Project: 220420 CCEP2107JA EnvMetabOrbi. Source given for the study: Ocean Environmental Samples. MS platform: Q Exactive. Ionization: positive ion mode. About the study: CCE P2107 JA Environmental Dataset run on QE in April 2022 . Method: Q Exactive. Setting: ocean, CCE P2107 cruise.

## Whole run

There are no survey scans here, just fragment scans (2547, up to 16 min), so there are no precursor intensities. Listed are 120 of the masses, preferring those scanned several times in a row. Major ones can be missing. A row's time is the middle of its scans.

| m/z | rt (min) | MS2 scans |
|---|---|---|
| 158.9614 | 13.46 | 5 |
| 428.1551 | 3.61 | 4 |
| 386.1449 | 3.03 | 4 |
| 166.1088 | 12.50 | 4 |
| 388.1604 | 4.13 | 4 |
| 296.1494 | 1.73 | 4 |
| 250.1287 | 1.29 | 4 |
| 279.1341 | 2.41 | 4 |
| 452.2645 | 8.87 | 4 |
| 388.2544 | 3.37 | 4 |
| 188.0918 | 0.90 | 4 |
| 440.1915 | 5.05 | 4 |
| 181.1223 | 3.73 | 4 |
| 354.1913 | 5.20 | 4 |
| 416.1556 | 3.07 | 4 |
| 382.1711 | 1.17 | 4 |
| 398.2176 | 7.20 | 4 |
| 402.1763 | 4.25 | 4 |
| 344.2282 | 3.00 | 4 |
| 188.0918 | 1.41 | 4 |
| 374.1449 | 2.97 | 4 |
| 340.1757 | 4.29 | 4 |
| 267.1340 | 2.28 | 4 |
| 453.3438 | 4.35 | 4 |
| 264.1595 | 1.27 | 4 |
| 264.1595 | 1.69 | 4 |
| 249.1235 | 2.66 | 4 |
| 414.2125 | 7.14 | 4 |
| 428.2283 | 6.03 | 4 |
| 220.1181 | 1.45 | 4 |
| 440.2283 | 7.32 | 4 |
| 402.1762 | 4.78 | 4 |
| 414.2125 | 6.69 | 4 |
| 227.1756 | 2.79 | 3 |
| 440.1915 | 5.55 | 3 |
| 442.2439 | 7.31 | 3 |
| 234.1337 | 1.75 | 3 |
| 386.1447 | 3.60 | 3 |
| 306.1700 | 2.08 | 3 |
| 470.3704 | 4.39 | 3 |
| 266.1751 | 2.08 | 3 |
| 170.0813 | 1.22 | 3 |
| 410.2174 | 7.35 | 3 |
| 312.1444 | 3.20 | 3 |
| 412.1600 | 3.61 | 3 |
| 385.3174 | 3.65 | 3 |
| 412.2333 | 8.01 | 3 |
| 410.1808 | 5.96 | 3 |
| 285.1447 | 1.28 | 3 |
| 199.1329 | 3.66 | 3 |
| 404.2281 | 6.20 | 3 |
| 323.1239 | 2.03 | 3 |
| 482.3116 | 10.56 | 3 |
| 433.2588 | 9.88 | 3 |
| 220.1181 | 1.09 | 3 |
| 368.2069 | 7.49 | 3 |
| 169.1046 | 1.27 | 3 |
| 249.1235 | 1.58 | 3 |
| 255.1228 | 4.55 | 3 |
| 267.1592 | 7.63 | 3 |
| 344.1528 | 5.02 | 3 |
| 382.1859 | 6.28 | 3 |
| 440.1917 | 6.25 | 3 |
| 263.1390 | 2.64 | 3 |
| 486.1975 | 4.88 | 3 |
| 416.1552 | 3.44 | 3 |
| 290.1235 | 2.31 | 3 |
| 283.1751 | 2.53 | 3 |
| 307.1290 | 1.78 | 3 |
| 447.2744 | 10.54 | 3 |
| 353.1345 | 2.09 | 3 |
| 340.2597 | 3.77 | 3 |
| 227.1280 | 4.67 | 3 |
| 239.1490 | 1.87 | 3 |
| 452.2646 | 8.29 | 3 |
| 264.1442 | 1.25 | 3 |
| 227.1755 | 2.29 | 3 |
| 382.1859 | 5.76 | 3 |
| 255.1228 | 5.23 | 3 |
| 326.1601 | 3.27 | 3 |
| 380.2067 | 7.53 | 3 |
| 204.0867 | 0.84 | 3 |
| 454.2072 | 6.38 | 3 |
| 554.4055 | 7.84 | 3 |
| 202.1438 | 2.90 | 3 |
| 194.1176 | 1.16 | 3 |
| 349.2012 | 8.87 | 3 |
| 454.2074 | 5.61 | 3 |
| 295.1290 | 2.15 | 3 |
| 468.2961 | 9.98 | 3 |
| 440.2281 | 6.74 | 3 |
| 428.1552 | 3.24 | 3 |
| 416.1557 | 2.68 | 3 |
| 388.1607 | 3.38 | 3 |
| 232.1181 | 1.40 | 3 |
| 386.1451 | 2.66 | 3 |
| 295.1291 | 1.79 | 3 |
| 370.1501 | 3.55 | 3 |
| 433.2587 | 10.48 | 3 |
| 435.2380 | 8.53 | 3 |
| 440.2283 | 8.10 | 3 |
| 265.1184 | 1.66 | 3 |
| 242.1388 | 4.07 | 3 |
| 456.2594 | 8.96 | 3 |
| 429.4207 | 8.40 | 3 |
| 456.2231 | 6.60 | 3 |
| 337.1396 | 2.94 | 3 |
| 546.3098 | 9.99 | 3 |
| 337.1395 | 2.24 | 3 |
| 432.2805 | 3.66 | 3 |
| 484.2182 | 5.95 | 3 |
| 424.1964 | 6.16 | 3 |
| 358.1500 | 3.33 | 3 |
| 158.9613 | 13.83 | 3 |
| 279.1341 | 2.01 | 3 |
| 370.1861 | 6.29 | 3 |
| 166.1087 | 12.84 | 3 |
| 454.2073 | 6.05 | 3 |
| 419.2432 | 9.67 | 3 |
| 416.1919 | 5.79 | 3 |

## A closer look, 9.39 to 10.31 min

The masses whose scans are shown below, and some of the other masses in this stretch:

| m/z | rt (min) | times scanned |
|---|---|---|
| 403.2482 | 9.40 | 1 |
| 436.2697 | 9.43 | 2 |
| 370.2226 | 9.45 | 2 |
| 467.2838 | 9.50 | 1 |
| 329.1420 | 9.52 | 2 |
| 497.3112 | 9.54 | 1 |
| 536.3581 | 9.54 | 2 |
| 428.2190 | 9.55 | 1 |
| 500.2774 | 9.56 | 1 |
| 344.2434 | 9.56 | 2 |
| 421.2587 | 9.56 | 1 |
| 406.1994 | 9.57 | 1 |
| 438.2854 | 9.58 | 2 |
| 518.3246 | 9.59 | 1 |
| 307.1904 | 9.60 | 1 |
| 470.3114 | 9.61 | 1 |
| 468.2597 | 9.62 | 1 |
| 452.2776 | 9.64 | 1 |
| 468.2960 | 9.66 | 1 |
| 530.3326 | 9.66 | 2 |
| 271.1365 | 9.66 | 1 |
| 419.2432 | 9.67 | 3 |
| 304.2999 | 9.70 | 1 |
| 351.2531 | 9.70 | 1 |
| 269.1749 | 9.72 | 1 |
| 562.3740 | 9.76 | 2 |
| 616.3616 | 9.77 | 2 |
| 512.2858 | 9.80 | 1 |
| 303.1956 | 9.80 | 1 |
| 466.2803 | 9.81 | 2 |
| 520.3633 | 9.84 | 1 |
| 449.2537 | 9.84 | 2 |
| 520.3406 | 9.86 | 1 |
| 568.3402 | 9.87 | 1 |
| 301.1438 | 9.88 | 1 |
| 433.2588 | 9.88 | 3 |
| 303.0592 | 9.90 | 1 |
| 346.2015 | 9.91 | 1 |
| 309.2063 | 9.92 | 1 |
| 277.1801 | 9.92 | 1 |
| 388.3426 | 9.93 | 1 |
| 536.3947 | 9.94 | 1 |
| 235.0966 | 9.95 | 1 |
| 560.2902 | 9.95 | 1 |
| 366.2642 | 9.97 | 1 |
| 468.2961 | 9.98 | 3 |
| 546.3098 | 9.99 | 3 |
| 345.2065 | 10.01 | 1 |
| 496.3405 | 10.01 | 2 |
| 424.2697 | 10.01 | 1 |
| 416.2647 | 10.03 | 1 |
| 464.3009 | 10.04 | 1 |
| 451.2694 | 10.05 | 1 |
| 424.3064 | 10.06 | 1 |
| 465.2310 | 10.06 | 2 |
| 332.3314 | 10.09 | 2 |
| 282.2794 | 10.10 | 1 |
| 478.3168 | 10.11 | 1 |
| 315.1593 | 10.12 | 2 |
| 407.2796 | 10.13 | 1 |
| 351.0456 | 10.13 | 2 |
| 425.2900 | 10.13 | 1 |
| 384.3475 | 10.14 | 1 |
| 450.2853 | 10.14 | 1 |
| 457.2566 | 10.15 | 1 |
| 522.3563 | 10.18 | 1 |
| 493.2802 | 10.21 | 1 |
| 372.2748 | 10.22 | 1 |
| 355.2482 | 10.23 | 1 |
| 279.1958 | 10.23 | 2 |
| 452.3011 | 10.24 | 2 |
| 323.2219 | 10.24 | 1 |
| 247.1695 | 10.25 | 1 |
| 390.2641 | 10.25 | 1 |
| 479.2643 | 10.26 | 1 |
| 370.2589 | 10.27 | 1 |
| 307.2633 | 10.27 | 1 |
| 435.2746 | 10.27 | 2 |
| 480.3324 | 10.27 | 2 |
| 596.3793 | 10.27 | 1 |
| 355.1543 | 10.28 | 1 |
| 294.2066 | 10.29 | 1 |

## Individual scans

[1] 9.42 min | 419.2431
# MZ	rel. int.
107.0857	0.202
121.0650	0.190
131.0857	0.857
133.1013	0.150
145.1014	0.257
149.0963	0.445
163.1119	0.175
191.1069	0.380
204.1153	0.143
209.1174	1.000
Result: Ion C24H35O6+, likely [M+H]+ of C24H34O6; structure open. Confidence 0.85.
Peak assignments:
  m/z 107.0857 C8H11+
  m/z 121.0650 C8H9O+
  m/z 163.1119 C11H15O+
  m/z 191.1069 C12H15O2+
  m/z 204.1153 C13H16O2+•
  m/z 209.1174 C12H17O3+

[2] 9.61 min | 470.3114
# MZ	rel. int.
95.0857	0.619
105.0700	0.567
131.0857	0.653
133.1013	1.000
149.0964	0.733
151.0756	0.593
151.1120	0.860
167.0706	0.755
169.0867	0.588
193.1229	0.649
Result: The ion is C25H44NO7+. Confidence 0.98.
Peak assignments:
  m/z 95.0857 C7H11+
  m/z 105.0700 C8H9+
  m/z 151.0756 C9H11O2+
  m/z 151.1120 C10H15O+
  m/z 167.0706 C9H11O3+
  m/z 169.0867 C9H13O3+
  m/z 193.1229 C12H17O2+

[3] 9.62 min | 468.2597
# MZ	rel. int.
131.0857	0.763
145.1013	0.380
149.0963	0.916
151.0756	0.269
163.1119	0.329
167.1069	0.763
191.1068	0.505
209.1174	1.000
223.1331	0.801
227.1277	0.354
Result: Ion C24H38NO8+, likely [M+NH4]+ of C24H34O8; structure open. A better scan would help confirm this. Confidence 0.90.
Peak assignments:
  m/z 151.0756 C9H11O2+
  m/z 163.1119 C11H15O+
  m/z 167.1069 C10H15O2+
  m/z 191.1068 C12H15O2+
  m/z 209.1174 C12H17O3+
  m/z 223.1331 C13H19O3+
  m/z 227.1277 C12H19O4+

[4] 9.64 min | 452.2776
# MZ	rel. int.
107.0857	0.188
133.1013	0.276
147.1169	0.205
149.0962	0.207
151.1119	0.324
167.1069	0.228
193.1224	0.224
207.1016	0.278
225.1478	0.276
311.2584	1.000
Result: Level 3: LPE 16:1 | C21H42NO7P | [M+H]+.
Peak assignments:
  m/z 107.0857 C8H11+
  m/z 147.1169 C11H15+
  m/z 151.1119 C10H15O+
  m/z 167.1069 C10H15O2+
  m/z 193.1224 C12H17O2+
  m/z 207.1016 C12H15O3+
  m/z 225.1478 C13H21O3+
  m/z 311.2584 C19H35O3+ (loss of C2H8NO4P)

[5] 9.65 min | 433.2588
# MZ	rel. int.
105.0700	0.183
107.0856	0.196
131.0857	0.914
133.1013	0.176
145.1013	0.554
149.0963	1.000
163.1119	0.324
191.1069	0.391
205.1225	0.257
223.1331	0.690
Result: Ion C25H37O6+, likely [M+H]+ of C25H36O6; structure open. Confidence 0.87.
Peak assignments:
  m/z 105.0700 C8H9+
  m/z 107.0856 C8H11+
  m/z 163.1119 C11H15O+
  m/z 191.1069 C12H15O2+
  m/z 205.1225 C13H17O2+
  m/z 223.1331 C13H19O3+

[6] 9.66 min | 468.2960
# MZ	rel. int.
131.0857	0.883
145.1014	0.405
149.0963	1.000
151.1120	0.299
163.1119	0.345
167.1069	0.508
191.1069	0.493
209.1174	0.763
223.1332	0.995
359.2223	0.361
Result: Ion C25H42NO7+, likely [M+NH4]+ of C25H38O7; structure open. Confidence 0.99.
Peak assignments:
  m/z 151.1120 C10H15O+
  m/z 163.1119 C11H15O+
  m/z 167.1069 C10H15O2+
  m/z 191.1069 C12H15O2+
  m/z 209.1174 C12H17O3+
  m/z 223.1332 C13H19O3+
  m/z 359.2223 C22H31O4+

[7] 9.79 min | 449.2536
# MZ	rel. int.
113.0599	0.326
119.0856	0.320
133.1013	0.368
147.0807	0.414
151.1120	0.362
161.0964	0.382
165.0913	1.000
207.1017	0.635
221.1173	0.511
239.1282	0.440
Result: Ion formula probably C25H37O7+. Confidence 0.86.
Peak assignments:
  m/z 113.0599 C6H9O2+
  m/z 119.0856 C9H11+
  m/z 147.0807 C10H11O+
  m/z 151.1120 C10H15O+
  m/z 161.0964 C11H13O+
  m/z 165.0913 C10H13O2+
  m/z 207.1017 C12H15O3+
  m/z 221.1173 C13H17O3+
  m/z 239.1282 C13H19O4+

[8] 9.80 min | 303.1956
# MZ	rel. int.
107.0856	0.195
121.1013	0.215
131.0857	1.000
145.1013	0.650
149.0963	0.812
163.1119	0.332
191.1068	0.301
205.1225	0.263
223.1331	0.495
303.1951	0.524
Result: The ion is C19H27O3+. Confidence 1.00.
Peak assignments:
  m/z 107.0856 C8H11+ (loss of C11H16O3)
  m/z 121.1013 C9H13+ (loss of C10H14O3)
  m/z 163.1119 C11H15O+ (loss of C8H12O2)
  m/z 191.1068 C12H15O2+ (loss of C7H12O)
  m/z 205.1225 C13H17O2+ (loss of C6H10O)
  m/z 223.1331 C13H19O3+ (loss of C6H8)
  m/z 303.1951 precursor

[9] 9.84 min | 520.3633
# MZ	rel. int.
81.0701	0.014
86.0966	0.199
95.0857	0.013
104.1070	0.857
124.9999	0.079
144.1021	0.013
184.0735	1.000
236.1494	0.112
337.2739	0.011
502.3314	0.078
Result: Level 3: LDGTS 20:5 | C30H49NO6 | [M+H]+.
Peak assignments:
  m/z 236.1494 C10H22NO5+

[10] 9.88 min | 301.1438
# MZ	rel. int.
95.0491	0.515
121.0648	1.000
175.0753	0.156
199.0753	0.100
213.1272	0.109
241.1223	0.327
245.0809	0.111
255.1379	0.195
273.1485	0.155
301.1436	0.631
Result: The ion is C18H21O4+. Confidence 1.00.
Peak assignments:
  m/z 95.0491 C6H7O+
  m/z 121.0648 C8H9O+ (loss of C10H12O3)
  m/z 175.0753 C11H11O2+ (loss of C7H10O2)
  m/z 199.0753 C13H11O2+ (loss of C5H10O2)
  m/z 213.1272 C15H17O+ (loss of C3H4O3)
  m/z 241.1223 C16H17O2+ (loss of C2H4O2)
  m/z 245.0809 C14H13O4+ (loss of C4H8)
  m/z 255.1379 C17H19O2+ (loss of CH2O2)
  m/z 273.1485 C17H21O3+ (loss of CO)
  m/z 301.1436 precursor

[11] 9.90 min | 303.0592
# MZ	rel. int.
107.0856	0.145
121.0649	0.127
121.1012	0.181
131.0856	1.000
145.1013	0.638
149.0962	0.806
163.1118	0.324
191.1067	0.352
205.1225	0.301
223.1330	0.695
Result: Ion C13H20BrO3+, likely [M+H]+ of C13H19BrO3; structure open. Confidence 0.91.
Peak assignments:
  m/z 107.0856 C8H11+ (loss of C5H9BrO3)
  m/z 121.0649 C8H9O+ (loss of C5H11BrO2)
  m/z 121.1012 C9H13+ (loss of C4H7BrO3)
  m/z 163.1118 C11H15O+ (loss of C2H5BrO2)
  m/z 191.1067 C12H15O2+
  m/z 205.1225 C13H17O2+
  m/z 223.1330 C13H19O3+ (loss of HBr)

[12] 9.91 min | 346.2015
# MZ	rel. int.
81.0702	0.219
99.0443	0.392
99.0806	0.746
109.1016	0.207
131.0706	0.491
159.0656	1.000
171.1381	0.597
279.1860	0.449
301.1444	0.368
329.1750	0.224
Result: The ion is C20H28NO4+. Confidence 1.00.
Peak assignments:
  m/z 81.0702 C6H9+
  m/z 99.0443 C5H7O2+
  m/z 99.0806 C6H11O+
  m/z 109.1016 C8H13+
  m/z 131.0706 C6H11O3+
  m/z 159.0656 C7H11O4+ (loss of C13H17N)
  m/z 171.1381 C10H19O2+ (loss of C10H9NO2)
  m/z 301.1444 C18H21O4+ (loss of C2H7N)
  m/z 329.1750 C20H25O4+ (loss of NH3)

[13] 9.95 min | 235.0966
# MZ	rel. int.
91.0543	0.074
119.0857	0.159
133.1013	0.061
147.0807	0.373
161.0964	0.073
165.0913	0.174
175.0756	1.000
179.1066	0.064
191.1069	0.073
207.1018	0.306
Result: The ion is C13H15O4+. Confidence 1.00.
Peak assignments:
  m/z 91.0543 C7H7+ (loss of C6H8O4)
  m/z 119.0857 C9H11+ (loss of C4H4O4)
  m/z 147.0807 C10H11O+ (loss of C3H4O3)
  m/z 161.0964 C11H13O+ (loss of C2H2O3)
  m/z 165.0913 C10H13O2+ (loss of C3H2O2)
  m/z 175.0756 C11H11O2+ (loss of C2H4O2)
  m/z 179.1066 C11H15O2+ (loss of C2O2)
  m/z 191.1069 C12H15O2+ (loss of CO2)
  m/z 207.1018 C12H15O3+ (loss of CO)

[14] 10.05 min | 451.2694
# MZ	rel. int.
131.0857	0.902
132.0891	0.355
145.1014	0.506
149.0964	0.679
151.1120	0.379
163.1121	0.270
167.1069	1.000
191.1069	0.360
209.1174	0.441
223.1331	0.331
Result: Ion C25H39O7+, likely [M+H]+ of C25H38O7; structure open. Confidence 0.85.
Peak assignments:
  m/z 151.1120 C10H15O+
  m/z 163.1121 C11H15O+
  m/z 167.1069 C10H15O2+
  m/z 191.1069 C12H15O2+
  m/z 209.1174 C12H17O3+
  m/z 223.1331 C13H19O3+

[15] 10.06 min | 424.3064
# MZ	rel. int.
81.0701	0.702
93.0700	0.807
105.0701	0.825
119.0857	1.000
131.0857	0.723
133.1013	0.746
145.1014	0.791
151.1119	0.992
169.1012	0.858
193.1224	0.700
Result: Ion formula probably C24H42NO5+. Confidence 0.85.
Peak assignments:
  m/z 81.0701 C6H9+
  m/z 93.0700 C7H9+
  m/z 105.0701 C8H9+
  m/z 119.0857 C9H11+
  m/z 151.1119 C10H15O+
  m/z 169.1012 C13H13+
  m/z 193.1224 C12H17O2+

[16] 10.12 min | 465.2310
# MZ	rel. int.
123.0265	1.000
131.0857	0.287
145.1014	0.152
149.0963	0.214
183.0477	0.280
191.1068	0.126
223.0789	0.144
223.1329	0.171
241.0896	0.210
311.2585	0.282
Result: Ion formula probably C25H37O6S+. Confidence 0.67.
Peak assignments:
  m/z 123.0265 C7H7S+
  m/z 183.0477 C9H11O2S+
  m/z 191.1068 C12H15O2+
  m/z 223.0789 C12H15O2S+
  m/z 223.1329 C13H19O3+
  m/z 241.0896 C12H17O3S+

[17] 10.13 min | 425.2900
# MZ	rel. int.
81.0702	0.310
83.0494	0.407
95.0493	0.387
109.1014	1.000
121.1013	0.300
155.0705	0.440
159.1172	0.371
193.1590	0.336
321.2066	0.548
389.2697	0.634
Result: The ion is C24H41O6+. Confidence 1.00.
Peak assignments:
  m/z 81.0702 C6H9+
  m/z 83.0494 C5H7O+
  m/z 95.0493 C6H7O+
  m/z 109.1014 C8H13+
  m/z 121.1013 C9H13+
  m/z 155.0705 C8H11O3+
  m/z 159.1172 C12H15+
  m/z 193.1590 C13H21O+
  m/z 321.2066 C19H29O4+ (loss of C5H12O2)
  m/z 389.2697 C24H37O4+ (loss of 2 H2O)

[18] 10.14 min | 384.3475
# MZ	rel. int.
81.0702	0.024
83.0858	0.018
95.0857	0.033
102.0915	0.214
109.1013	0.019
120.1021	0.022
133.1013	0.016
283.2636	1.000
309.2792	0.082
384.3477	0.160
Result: Ion formula probably C23H46NO3+. Confidence 0.85.
Peak assignments:
  m/z 102.0915 C5H12NO+
  m/z 283.2636 C18H35O2+ (loss of C5H11NO)
  m/z 309.2792 C20H37O2+ (loss of C3H9NO)
  m/z 384.3477 precursor
Ranked candidates for C23H45NO3 [M+H]+:
  2-[2-hydroxyethyl(methyl)amino]ethyl (Z)-octadec-9-enoate, CCCCCCCCC=CCCCCCCCC(=O)OCCN(C)CCO 10%
  Serinolamide A, CCCCCCCCCCCCCC=CCCC(=O)N(C)C(CO)COC 3%
  none of these 87%

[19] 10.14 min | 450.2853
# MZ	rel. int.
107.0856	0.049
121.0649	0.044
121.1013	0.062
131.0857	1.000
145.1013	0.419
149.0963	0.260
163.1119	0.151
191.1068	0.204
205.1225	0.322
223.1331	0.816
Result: The ion is C25H40NO6+. Confidence 1.00.
Peak assignments:
  m/z 107.0856 C8H11+
  m/z 121.0649 C8H9O+
  m/z 121.1013 C9H13+
  m/z 163.1119 C11H15O+
  m/z 191.1068 C12H15O2+
  m/z 205.1225 C13H17O2+
  m/z 223.1331 C13H19O3+

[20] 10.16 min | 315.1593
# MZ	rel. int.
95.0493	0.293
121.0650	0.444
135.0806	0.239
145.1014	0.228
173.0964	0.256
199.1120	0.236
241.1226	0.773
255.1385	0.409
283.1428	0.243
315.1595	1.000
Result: The ion is C19H23O4+. Confidence 1.00.
Peak assignments:
  m/z 95.0493 C6H7O+
  m/z 121.0650 C8H9O+ (loss of C11H14O3)
  m/z 135.0806 C9H11O+ (loss of C10H12O3)
  m/z 173.0964 C12H13O+ (loss of C7H10O3)
  m/z 199.1120 C14H15O+ (loss of C5H8O3)
  m/z 241.1226 C16H17O2+ (loss of C3H6O2)
  m/z 255.1385 C17H19O2+ (loss of C2H4O2)
  m/z 315.1595 precursor

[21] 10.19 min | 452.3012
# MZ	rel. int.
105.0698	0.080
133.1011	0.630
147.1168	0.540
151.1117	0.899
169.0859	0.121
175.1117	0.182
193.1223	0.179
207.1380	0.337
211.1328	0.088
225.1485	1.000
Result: Ion C25H42NO6+, likely [M+NH4]+ of C25H38O6; structure open. Confidence 0.99. Class: Fatty Acyls.
Peak assignments:
  m/z 105.0698 C8H9+
  m/z 147.1168 C11H15+
  m/z 151.1117 C10H15O+
  m/z 169.0859 C9H13O3+
  m/z 175.1117 C12H15O+
  m/z 193.1223 C12H17O2+
  m/z 207.1380 C13H19O2+
  m/z 211.1328 C12H19O3+
  m/z 225.1485 C13H21O3+

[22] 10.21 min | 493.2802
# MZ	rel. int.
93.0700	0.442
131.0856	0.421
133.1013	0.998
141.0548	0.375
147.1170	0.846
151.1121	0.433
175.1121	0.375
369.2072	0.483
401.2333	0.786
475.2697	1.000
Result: Ion C27H41O8+, likely [M+H]+ of C27H40O8; structure open. Confidence 0.85.
Peak assignments:
  m/z 93.0700 C7H9+
  m/z 141.0548 C7H9O3+
  m/z 147.1170 C11H15+
  m/z 151.1121 C10H15O+
  m/z 175.1121 C12H15O+
  m/z 401.2333 C24H33O5+ (loss of C3H8O3)
  m/z 475.2697 C27H39O7+ (loss of H2O)

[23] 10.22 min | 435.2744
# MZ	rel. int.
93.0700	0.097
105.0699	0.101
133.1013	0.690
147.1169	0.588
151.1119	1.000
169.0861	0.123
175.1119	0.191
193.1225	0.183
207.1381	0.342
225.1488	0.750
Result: Comes out with scan 21, and the two masses fit one molecule, C25H38O6, as [M+NH4]+ there and [M+H]+ here. The ion is then C25H39O6+.
Peak assignments:
  m/z 93.0700 C7H9+
  m/z 105.0699 C8H9+
  m/z 147.1169 C11H15+
  m/z 151.1119 C10H15O+
  m/z 169.0861 C9H13O3+
  m/z 175.1119 C12H15O+
  m/z 193.1225 C12H17O2+
  m/z 207.1381 C13H19O2+
  m/z 225.1488 C13H21O3+

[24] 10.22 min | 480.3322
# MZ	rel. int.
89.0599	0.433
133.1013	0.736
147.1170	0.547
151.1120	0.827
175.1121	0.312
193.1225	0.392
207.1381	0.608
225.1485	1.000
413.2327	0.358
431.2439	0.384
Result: The ion is C27H46NO6+. Confidence 0.93.
Peak assignments:
  m/z 147.1170 C11H15+
  m/z 151.1120 C10H15O+
  m/z 175.1121 C12H15O+
  m/z 193.1225 C12H17O2+
  m/z 207.1381 C13H19O2+
  m/z 225.1485 C13H21O3+

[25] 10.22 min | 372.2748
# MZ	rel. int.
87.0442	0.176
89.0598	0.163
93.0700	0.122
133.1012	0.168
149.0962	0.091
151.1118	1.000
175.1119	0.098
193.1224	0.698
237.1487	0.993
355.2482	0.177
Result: Ion C20H38NO5+, likely [M+NH4]+ of C20H34O5; structure open. Confidence 1.00.
Peak assignments:
  m/z 87.0442 C4H7O2+
  m/z 93.0700 C7H9+
  m/z 151.1118 C10H15O+
  m/z 175.1119 C12H15O+
  m/z 193.1224 C12H17O2+
  m/z 355.2482 C20H35O5+ (loss of NH3)
Ranked candidates for C20H34O5 [M+NH4]+:
  CCC=CCC1C(=O)CCC1CC(=O)OCCOCCOCCCC (in silico) 15%
  none of these 85%

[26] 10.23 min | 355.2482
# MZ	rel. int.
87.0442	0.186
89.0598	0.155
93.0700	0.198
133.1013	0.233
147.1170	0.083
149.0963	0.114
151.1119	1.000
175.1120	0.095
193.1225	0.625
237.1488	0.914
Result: Comes out with scan 25, and together they fit one molecule, C20H34O5, as [M+NH4]+ there and [M+H]+ here. So this ion is probably C20H35O5+.
Peak assignments:
  m/z 87.0442 C4H7O2+
  m/z 93.0700 C7H9+
  m/z 147.1170 C11H15+
  m/z 151.1119 C10H15O+
  m/z 175.1120 C12H15O+
  m/z 193.1225 C12H17O2+ (loss of C8H18O3)
  m/z 237.1488 C14H21O3+ (loss of C6H14O2)

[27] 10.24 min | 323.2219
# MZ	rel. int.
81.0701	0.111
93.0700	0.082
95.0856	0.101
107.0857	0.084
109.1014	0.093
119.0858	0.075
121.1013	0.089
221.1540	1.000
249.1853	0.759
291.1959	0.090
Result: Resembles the [M+H-H2O]+ spectrum of Walleminone (C=C1CC(O)C(O)C(C)C(=O)CC2C1CC2(C)C, m/z 235.1693); the precursor differs by +C4H8O2. That gives C19H31O4+. The scaffold is a hypothesis.
Peak assignments:
  m/z 81.0701 C6H9+
  m/z 93.0700 C7H9+
  m/z 95.0856 C7H11+
  m/z 107.0857 C8H11+
  m/z 109.1014 C8H13+
  m/z 119.0858 C9H11+
  m/z 121.1013 C9H13+
  m/z 221.1540 C14H21O2+ (loss of C5H10O2)
  m/z 249.1853 C16H25O2+ (loss of C3H6O2)

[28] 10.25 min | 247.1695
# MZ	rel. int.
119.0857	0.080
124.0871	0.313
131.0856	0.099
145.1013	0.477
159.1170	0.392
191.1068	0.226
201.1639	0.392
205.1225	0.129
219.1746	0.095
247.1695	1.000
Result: The ion is C16H23O2+. Confidence 1.00.
Peak assignments:
  m/z 119.0857 C9H11+ (loss of C7H12O2)
  m/z 159.1170 C12H15+ (loss of C4H8O2)
  m/z 191.1068 C12H15O2+ (loss of C4H8)
  m/z 201.1639 C15H21+ (loss of CH2O2)
  m/z 205.1225 C13H17O2+ (loss of C3H6)
  m/z 219.1746 C15H23O+ (loss of CO)
  m/z 247.1695 precursor

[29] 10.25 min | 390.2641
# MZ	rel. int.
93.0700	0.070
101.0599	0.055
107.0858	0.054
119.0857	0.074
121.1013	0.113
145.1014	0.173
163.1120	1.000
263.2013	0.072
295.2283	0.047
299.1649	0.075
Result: Ion C23H36NO4+, likely [M+NH4]+ of C23H32O4; structure open. Confidence 0.85.
Peak assignments:
  m/z 93.0700 C7H9+
  m/z 101.0599 C5H9O2+
  m/z 107.0858 C8H11+
  m/z 119.0857 C9H11+
  m/z 121.1013 C9H13+
  m/z 163.1120 C11H15O+
  m/z 263.2013 C17H27O2+ (loss of C6H9NO2)

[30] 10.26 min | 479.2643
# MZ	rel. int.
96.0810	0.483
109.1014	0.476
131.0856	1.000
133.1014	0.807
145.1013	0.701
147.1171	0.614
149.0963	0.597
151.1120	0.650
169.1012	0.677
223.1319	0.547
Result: Ion C26H39O8+, likely [M+H]+ of C26H38O8; structure open. Confidence 0.82.
Peak assignments:
  m/z 109.1014 C8H13+
  m/z 147.1171 C11H15+
  m/z 151.1120 C10H15O+
  m/z 169.1012 C13H13+

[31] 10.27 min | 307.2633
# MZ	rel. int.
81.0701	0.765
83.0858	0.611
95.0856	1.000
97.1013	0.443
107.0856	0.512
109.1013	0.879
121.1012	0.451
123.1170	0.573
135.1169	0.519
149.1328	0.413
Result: The ion is C20H35O2+. Confidence 1.00.
Peak assignments:
  m/z 81.0701 C6H9+
  m/z 83.0858 C6H11+
  m/z 95.0856 C7H11+
  m/z 97.1013 C7H13+
  m/z 107.0856 C8H11+
  m/z 109.1013 C8H13+ (loss of C12H22O2)
  m/z 121.1012 C9H13+ (loss of C11H22O2)
  m/z 123.1170 C9H15+ (loss of C11H20O2)
  m/z 135.1169 C10H15+ (loss of C10H20O2)
  m/z 149.1328 C11H17+ (loss of C9H18O2)

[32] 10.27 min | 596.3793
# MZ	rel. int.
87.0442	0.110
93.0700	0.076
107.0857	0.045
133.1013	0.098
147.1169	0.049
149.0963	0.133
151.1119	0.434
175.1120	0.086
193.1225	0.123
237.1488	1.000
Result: Tentatively CCC=CCC1C(=O)CCC1CC(=O)OCCOCCOCCOCCOC(=O)CC1CCC(=O)C1CC=CCC or a related isomer (C32H50O9, [M+NH4]+). Confidence 0.51.
Peak assignments:
  m/z 87.0442 C4H7O2+
  m/z 93.0700 C7H9+
  m/z 107.0857 C8H11+
  m/z 147.1169 C11H15+
  m/z 151.1119 C10H15O+
  m/z 175.1120 C12H15O+
  m/z 193.1225 C12H17O2+
  m/z 237.1488 C14H21O3+
Ranked candidates for C32H50O9 [M+NH4]+:
  CCC=CCC1C(=O)CCC1CC(=O)OCCOCCOCCOCCOC(=O)CC1CCC(=O)C1CC=CCC 23%
  none of these 77%

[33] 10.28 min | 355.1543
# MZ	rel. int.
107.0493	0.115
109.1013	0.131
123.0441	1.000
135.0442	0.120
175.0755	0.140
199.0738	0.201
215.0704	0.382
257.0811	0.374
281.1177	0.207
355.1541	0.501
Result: Ion formula probably C21H23O5+. Confidence 0.81.
Peak assignments:
  m/z 107.0493 C7H7O+
  m/z 109.1013 C8H13+
  m/z 123.0441 C7H7O2+
  m/z 135.0442 C8H7O2+
  m/z 175.0755 C11H11O2+ (loss of C10H12O3)
  m/z 215.0704 C13H11O3+ (loss of C8H12O2)
  m/z 257.0811 C15H13O4+ (loss of C6H10O)
  m/z 281.1177 C18H17O3+ (loss of C3H6O2)
  m/z 355.1541 precursor

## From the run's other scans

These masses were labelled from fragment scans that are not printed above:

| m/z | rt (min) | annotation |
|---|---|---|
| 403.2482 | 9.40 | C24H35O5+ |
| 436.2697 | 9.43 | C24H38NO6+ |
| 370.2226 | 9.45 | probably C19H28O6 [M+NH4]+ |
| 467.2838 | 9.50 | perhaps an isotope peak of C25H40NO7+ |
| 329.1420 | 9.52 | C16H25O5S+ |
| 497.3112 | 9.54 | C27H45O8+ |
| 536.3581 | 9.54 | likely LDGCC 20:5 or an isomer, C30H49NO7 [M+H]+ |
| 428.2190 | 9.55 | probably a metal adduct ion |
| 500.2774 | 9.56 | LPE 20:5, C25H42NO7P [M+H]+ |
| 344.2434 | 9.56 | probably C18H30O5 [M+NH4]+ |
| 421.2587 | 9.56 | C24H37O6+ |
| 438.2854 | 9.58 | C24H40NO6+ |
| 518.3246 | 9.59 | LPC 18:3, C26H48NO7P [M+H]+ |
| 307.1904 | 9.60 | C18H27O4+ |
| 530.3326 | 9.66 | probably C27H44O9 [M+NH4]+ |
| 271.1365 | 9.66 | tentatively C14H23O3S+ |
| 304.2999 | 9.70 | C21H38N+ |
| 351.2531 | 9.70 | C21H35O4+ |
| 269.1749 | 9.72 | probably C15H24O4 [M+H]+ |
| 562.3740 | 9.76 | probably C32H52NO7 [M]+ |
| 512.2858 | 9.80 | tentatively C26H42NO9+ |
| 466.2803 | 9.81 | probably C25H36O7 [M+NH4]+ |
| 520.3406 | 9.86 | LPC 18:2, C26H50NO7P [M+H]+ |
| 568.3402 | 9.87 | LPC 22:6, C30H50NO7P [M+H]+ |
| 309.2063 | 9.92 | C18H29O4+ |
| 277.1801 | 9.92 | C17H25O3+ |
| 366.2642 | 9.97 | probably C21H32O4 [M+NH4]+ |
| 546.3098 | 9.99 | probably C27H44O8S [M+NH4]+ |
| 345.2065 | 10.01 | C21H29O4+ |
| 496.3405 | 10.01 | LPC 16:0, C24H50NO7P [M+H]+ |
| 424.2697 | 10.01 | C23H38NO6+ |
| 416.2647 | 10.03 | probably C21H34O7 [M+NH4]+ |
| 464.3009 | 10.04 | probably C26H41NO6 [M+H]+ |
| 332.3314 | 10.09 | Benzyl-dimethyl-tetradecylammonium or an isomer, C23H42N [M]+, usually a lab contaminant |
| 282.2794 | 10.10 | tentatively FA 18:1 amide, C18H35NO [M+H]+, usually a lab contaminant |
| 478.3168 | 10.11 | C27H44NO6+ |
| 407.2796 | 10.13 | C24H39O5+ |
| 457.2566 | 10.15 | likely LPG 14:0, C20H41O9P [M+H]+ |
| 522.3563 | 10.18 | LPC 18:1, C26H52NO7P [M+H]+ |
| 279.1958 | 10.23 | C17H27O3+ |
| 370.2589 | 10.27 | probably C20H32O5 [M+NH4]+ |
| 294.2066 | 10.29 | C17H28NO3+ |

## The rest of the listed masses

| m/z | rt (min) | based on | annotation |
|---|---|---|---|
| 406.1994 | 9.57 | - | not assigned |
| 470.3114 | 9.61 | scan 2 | C25H44NO7+ |
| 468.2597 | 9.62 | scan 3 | probably C24H34O8 [M+NH4]+ |
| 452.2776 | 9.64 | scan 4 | LPE 16:1, C21H42NO7P [M+H]+ |
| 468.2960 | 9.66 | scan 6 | probably C25H38O7 [M+NH4]+ |
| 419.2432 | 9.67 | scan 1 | probably C24H34O6 [M+H]+ |
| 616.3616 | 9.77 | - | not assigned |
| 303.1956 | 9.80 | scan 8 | C19H27O3+ |
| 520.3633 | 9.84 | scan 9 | LDGTS 20:5, C30H49NO6 [M+H]+ |
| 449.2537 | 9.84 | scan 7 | tentatively C25H37O7+ |
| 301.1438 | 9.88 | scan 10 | C18H21O4+ |
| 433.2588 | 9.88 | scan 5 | probably C25H36O6 [M+H]+ |
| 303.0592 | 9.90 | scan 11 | probably C13H19BrO3 [M+H]+ |
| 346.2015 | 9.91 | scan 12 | C20H28NO4+ |
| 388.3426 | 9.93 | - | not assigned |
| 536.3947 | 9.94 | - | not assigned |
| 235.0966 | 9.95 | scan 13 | C13H15O4+ |
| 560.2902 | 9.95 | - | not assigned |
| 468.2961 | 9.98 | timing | probably [M+NH4]+ of the molecule that gives 451.2694 (C25H38O7) |
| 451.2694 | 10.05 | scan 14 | probably C25H38O7 [M+H]+ |
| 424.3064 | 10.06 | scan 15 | tentatively C24H42NO5+ |
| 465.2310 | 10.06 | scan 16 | tentatively C25H37O6S+ |
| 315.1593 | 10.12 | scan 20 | C19H23O4+ |
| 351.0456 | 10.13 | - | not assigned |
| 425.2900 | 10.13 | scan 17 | C24H41O6+ |
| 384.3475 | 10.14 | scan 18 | tentatively C23H46NO3+ |
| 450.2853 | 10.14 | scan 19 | C25H40NO6+ |
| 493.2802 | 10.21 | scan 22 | probably C27H40O8 [M+H]+ |
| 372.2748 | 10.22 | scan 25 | probably C20H34O5 [M+NH4]+ |
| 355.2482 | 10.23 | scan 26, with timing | probably [M+H]+ of the molecule that gives 372.2748 (C20H34O5) |
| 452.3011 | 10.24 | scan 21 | probably C25H38O6 [M+NH4]+ |
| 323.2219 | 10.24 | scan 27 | C19H31O4+ |
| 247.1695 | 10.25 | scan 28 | C16H23O2+ |
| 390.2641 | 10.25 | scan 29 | probably C23H32O4 [M+NH4]+ |
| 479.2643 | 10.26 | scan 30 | probably C26H38O8 [M+H]+ |
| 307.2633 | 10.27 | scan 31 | C20H35O2+ |
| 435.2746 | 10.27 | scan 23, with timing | probably [M+H]+ of the molecule that gives 452.3011 (C25H38O6) |
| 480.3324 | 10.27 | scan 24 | C27H46NO6+ |
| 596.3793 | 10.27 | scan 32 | tentatively CCC=CCC1C(=O)CCC1CC(=O)OCCOCCOCCOCCOC(=O)CC1CCC(=O)C1CC=CCC or an isomer, C32H50O9 [M+NH4]+, usually a lab contaminant |
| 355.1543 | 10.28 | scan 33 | tentatively C21H23O5+ |

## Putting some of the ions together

- At 10.05 min, 2 masses probably come from one molecule, C25H38O7: 451.2694 [M+H]+ and 468.2961 [M+NH4]+.
- At 10.22 min, 2 masses probably come from one molecule, C20H34O5: 372.2748 [M+NH4]+ and 355.2482 [M+H]+.
- At 10.24 min, 2 masses probably come from one molecule, C25H38O6: 452.3011 [M+NH4]+ and 435.2746 [M+H]+.